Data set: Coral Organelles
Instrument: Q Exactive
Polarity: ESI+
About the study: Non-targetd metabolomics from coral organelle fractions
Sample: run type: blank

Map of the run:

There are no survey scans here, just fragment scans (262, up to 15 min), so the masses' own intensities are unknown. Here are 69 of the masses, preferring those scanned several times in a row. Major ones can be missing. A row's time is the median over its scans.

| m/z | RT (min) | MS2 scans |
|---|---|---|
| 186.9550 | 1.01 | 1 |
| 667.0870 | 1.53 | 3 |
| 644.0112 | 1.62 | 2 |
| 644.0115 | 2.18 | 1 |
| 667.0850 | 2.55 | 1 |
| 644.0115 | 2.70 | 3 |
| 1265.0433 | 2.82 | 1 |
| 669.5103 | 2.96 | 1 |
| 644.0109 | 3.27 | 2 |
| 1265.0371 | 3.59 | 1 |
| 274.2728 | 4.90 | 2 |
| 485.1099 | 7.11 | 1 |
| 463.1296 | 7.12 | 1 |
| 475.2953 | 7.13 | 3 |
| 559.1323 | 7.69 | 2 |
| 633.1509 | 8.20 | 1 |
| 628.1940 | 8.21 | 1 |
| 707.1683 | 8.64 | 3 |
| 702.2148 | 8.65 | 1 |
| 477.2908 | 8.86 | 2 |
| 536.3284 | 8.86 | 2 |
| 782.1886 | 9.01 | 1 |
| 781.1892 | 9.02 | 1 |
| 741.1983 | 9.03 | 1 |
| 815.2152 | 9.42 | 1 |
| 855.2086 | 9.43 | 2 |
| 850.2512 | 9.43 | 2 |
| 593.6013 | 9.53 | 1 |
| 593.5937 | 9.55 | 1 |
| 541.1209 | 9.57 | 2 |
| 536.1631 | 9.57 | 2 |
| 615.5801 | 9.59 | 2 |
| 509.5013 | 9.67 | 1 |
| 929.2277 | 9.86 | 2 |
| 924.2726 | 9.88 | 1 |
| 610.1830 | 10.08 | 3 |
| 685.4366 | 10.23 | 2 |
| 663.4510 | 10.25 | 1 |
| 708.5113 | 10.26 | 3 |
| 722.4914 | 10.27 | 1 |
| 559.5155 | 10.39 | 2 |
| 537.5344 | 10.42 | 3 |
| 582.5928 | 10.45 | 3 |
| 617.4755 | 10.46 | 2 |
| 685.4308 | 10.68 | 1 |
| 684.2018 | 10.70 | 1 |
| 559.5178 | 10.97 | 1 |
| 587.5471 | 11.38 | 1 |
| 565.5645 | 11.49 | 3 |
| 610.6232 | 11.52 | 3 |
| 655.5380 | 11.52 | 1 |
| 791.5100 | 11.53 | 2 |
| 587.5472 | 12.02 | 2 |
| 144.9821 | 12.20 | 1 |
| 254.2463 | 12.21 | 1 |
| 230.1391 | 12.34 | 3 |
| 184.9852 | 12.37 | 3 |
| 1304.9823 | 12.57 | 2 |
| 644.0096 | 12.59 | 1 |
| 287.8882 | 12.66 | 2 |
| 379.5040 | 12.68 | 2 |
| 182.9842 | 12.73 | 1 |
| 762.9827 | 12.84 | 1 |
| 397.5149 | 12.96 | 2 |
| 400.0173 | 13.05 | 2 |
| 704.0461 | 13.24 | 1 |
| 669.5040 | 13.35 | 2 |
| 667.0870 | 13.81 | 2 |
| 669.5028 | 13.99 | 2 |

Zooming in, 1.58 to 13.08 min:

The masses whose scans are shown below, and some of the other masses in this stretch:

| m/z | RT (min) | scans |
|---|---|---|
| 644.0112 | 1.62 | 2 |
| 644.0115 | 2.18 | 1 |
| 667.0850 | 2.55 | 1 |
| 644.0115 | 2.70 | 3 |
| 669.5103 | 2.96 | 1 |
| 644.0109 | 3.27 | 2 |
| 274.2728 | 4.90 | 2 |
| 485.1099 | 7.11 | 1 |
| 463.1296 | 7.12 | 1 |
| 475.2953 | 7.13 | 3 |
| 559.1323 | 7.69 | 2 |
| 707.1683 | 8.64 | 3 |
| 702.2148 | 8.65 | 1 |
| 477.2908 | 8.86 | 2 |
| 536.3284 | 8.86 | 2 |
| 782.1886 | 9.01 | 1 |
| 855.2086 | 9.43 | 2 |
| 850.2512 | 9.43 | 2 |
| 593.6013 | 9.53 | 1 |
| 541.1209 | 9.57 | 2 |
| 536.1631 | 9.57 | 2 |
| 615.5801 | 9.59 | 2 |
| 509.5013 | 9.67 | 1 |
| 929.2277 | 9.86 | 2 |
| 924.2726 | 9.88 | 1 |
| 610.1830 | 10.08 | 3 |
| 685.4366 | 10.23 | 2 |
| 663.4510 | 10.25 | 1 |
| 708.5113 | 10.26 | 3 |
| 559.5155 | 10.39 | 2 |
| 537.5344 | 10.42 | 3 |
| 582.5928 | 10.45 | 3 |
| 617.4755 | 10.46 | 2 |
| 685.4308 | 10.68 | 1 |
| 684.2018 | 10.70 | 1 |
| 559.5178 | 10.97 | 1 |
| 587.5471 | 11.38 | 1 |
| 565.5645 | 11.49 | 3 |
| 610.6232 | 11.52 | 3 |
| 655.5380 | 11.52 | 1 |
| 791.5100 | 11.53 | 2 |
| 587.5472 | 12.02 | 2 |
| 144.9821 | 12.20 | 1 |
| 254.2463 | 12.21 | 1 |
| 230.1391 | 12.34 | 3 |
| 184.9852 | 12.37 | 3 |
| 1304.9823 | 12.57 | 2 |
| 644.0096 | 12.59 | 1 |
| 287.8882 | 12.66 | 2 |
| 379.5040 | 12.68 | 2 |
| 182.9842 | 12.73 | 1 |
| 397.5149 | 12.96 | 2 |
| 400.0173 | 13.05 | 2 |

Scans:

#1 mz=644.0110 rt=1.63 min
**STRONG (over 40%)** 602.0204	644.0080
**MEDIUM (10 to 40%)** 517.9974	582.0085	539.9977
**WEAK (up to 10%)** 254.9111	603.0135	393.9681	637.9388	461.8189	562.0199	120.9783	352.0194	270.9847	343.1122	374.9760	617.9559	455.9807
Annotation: Reads as inorganic or metal-containing ion.

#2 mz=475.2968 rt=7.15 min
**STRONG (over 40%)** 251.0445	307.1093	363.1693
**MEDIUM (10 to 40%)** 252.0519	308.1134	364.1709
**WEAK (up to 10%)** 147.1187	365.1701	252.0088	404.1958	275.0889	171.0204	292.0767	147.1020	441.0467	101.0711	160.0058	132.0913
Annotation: The ion is C28H44O4P+. This scan alone may not settle the call.

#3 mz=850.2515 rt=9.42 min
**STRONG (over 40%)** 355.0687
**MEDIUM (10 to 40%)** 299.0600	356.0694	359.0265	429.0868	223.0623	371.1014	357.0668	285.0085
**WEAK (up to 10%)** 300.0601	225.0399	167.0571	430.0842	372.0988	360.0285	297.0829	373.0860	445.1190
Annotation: Reads as siloxane background ion.

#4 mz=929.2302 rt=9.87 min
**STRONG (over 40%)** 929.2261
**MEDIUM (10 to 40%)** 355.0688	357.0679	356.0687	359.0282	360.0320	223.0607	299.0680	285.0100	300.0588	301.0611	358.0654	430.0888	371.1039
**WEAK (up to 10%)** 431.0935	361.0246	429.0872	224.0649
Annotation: Reads as siloxane background ion.

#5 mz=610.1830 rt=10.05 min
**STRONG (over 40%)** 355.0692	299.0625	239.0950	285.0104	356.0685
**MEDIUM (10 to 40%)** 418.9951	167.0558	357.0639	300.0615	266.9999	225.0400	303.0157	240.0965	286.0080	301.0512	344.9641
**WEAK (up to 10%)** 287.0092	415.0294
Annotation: Reads as siloxane background ion. This scan alone may not settle the call.

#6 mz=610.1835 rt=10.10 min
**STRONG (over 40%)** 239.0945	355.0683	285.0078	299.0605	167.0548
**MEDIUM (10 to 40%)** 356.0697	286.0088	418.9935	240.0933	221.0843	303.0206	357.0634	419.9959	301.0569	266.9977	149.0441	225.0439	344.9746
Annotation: Reads as siloxane background ion.

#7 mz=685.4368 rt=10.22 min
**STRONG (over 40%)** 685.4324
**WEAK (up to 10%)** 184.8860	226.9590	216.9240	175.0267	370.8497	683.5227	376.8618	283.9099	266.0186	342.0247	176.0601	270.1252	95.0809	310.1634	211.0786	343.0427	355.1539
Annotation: The ion is C42H63NaO4P+. This ion alone may not settle the call.

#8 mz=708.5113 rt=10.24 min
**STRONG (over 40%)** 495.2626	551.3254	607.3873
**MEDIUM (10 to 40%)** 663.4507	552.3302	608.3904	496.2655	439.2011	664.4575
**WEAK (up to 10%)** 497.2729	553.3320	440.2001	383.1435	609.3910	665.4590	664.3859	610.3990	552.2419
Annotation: Formula candidates: C37H76NO7P2+ 0.10.

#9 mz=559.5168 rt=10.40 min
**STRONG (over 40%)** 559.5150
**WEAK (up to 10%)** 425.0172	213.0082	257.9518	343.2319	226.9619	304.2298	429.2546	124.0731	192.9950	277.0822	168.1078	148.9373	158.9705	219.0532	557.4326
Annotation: The ion is C34H68N2NaO2+. This ion alone may not settle the call.

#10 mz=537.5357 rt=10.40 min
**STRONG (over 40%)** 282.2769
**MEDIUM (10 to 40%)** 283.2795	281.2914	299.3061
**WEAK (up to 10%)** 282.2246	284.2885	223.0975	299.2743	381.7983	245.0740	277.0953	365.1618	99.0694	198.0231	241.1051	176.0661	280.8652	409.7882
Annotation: The ion is C34H69N2O2+. This scan alone may not settle the call.

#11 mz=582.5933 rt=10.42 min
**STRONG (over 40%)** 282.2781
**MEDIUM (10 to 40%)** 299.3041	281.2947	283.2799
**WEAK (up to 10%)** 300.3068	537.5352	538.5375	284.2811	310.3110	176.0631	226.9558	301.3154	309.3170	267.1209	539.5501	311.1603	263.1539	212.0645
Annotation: Tentative composition C36H76N3O2+.

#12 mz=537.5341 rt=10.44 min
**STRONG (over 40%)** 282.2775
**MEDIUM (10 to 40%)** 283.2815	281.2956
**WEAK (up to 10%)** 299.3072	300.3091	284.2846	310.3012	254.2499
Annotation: The ion is C34H69N2O2+. This scan alone may not settle the call.

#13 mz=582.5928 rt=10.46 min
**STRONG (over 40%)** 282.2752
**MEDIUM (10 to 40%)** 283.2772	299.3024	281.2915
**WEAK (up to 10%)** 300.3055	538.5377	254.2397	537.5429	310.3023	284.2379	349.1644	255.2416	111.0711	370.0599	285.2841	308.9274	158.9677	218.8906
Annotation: Tentative composition C36H76N3O2+. This scan alone may not settle the call. Some main peaks are unassigned, so the spectrum may be mixed.

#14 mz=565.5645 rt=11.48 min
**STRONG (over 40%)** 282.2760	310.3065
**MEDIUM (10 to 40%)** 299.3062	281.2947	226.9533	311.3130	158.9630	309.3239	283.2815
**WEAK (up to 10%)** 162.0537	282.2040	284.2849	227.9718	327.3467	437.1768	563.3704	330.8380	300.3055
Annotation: The ion is C36H73N2O2+. This scan alone may not settle the call. Some main peaks are unassigned, so the spectrum may be mixed.

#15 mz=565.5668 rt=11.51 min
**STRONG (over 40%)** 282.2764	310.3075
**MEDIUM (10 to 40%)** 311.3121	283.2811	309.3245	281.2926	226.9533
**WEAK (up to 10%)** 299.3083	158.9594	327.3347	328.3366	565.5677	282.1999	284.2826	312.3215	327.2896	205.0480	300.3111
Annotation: The ion is C36H73N2O2+. This scan alone may not settle the call.

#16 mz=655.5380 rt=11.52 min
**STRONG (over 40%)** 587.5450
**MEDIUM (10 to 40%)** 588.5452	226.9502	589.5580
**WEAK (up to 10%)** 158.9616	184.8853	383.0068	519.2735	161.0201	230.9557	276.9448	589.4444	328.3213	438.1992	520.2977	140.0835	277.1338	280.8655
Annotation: Reads as inorganic or metal-containing ion.

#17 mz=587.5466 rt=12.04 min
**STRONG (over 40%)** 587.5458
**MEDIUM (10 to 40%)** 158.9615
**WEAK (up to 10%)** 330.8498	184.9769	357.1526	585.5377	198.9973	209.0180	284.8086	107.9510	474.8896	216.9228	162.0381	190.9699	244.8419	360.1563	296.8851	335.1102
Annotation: Reads as inorganic or metal-containing ion.

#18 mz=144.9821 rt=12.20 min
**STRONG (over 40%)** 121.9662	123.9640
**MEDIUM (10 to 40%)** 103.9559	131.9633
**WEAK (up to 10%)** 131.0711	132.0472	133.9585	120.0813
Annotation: Reads as inorganic or metal-containing ion.

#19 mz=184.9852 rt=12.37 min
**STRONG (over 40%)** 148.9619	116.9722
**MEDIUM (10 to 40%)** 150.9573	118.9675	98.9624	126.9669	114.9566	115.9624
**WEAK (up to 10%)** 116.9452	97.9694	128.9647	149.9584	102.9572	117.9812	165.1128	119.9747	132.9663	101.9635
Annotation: Reads as inorganic or metal-containing ion.

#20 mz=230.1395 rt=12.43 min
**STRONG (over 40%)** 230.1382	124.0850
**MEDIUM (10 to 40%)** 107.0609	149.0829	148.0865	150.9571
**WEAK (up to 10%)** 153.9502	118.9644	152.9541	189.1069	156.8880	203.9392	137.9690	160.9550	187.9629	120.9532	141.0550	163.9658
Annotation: Unknown.

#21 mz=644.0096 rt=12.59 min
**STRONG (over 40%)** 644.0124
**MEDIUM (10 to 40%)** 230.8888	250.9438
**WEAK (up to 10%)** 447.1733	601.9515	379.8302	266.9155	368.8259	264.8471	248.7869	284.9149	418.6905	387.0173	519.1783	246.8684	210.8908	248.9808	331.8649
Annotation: Reads as inorganic or metal-containing ion.

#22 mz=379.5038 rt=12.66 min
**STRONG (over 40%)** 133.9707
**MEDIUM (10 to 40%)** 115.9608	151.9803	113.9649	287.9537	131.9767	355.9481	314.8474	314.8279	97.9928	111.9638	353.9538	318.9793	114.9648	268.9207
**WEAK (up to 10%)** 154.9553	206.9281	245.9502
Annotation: Reads as inorganic or metal-containing ion.

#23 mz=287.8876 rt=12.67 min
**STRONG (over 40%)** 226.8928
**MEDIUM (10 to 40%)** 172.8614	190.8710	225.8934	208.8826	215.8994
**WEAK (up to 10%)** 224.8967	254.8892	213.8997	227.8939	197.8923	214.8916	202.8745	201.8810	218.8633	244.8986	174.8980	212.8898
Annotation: Reads as inorganic or metal-containing ion.

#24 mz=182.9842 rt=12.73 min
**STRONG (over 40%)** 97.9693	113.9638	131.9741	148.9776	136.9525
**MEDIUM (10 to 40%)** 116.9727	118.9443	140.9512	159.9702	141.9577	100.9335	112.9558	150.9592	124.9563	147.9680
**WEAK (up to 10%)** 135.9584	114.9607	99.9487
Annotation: Reads as inorganic or metal-containing ion.

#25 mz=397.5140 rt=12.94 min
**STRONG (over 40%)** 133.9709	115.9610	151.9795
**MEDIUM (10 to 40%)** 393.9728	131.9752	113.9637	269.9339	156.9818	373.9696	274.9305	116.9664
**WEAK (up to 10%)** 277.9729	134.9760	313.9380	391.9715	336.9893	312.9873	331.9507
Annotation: Reads as inorganic or metal-containing ion.

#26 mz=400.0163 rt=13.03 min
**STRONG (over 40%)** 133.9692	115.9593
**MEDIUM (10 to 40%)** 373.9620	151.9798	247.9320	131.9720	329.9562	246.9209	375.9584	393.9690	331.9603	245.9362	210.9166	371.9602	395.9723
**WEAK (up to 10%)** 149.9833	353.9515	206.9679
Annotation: Reads as inorganic or metal-containing ion.

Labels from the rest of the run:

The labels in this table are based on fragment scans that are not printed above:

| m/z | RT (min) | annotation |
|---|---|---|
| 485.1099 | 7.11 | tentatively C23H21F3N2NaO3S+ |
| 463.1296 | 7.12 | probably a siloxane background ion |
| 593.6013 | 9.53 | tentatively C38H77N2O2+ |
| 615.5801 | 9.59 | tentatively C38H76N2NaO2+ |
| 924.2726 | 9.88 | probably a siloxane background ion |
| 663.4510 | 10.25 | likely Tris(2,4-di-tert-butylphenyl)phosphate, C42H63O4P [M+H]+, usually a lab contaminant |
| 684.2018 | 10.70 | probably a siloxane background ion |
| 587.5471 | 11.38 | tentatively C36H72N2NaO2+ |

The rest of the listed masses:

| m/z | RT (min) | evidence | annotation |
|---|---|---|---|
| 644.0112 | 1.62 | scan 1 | probably an inorganic or metal-containing ion |
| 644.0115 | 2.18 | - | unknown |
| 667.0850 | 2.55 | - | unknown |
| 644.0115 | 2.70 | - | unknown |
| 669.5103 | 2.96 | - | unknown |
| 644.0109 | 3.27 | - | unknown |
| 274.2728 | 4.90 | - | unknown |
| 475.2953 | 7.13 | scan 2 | probably C28H44O4P+ |
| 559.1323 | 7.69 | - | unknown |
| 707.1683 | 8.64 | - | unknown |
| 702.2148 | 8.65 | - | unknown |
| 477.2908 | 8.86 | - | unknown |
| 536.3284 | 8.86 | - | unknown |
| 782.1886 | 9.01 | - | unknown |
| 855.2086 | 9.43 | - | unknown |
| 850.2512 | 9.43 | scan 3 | probably a siloxane background ion |
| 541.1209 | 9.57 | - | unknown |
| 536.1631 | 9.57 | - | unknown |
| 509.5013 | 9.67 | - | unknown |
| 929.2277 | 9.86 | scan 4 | probably a siloxane background ion |
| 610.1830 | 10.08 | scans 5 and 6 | probably a siloxane background ion |
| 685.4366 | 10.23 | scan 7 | probably C42H63NaO4P+ |
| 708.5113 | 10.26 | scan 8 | unknown |
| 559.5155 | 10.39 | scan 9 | probably C34H68N2NaO2+ |
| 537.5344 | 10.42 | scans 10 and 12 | probably C34H69N2O2+ |
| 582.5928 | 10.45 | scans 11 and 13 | tentatively C36H76N3O2+ |
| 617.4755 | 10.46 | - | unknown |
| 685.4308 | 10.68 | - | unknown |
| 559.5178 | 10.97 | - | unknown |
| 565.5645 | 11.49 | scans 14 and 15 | probably C36H73N2O2+ (the spectrum may be mixed) |
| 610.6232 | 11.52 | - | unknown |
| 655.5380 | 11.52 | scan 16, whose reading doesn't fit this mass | unknown |
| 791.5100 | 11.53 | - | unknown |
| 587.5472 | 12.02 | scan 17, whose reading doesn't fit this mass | unknown |
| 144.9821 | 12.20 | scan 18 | probably an inorganic or metal-containing ion |
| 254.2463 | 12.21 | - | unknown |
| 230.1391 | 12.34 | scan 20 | unknown |
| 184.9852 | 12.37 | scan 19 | probably an inorganic or metal-containing ion |
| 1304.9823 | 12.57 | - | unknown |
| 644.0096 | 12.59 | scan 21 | probably an inorganic or metal-containing ion |
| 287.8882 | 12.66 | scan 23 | probably an inorganic or metal-containing ion |
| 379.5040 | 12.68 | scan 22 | probably an inorganic or metal-containing ion |
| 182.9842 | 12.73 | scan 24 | probably an inorganic or metal-containing ion |
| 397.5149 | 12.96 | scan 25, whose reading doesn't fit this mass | unknown |
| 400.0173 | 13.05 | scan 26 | probably an inorganic or metal-containing ion |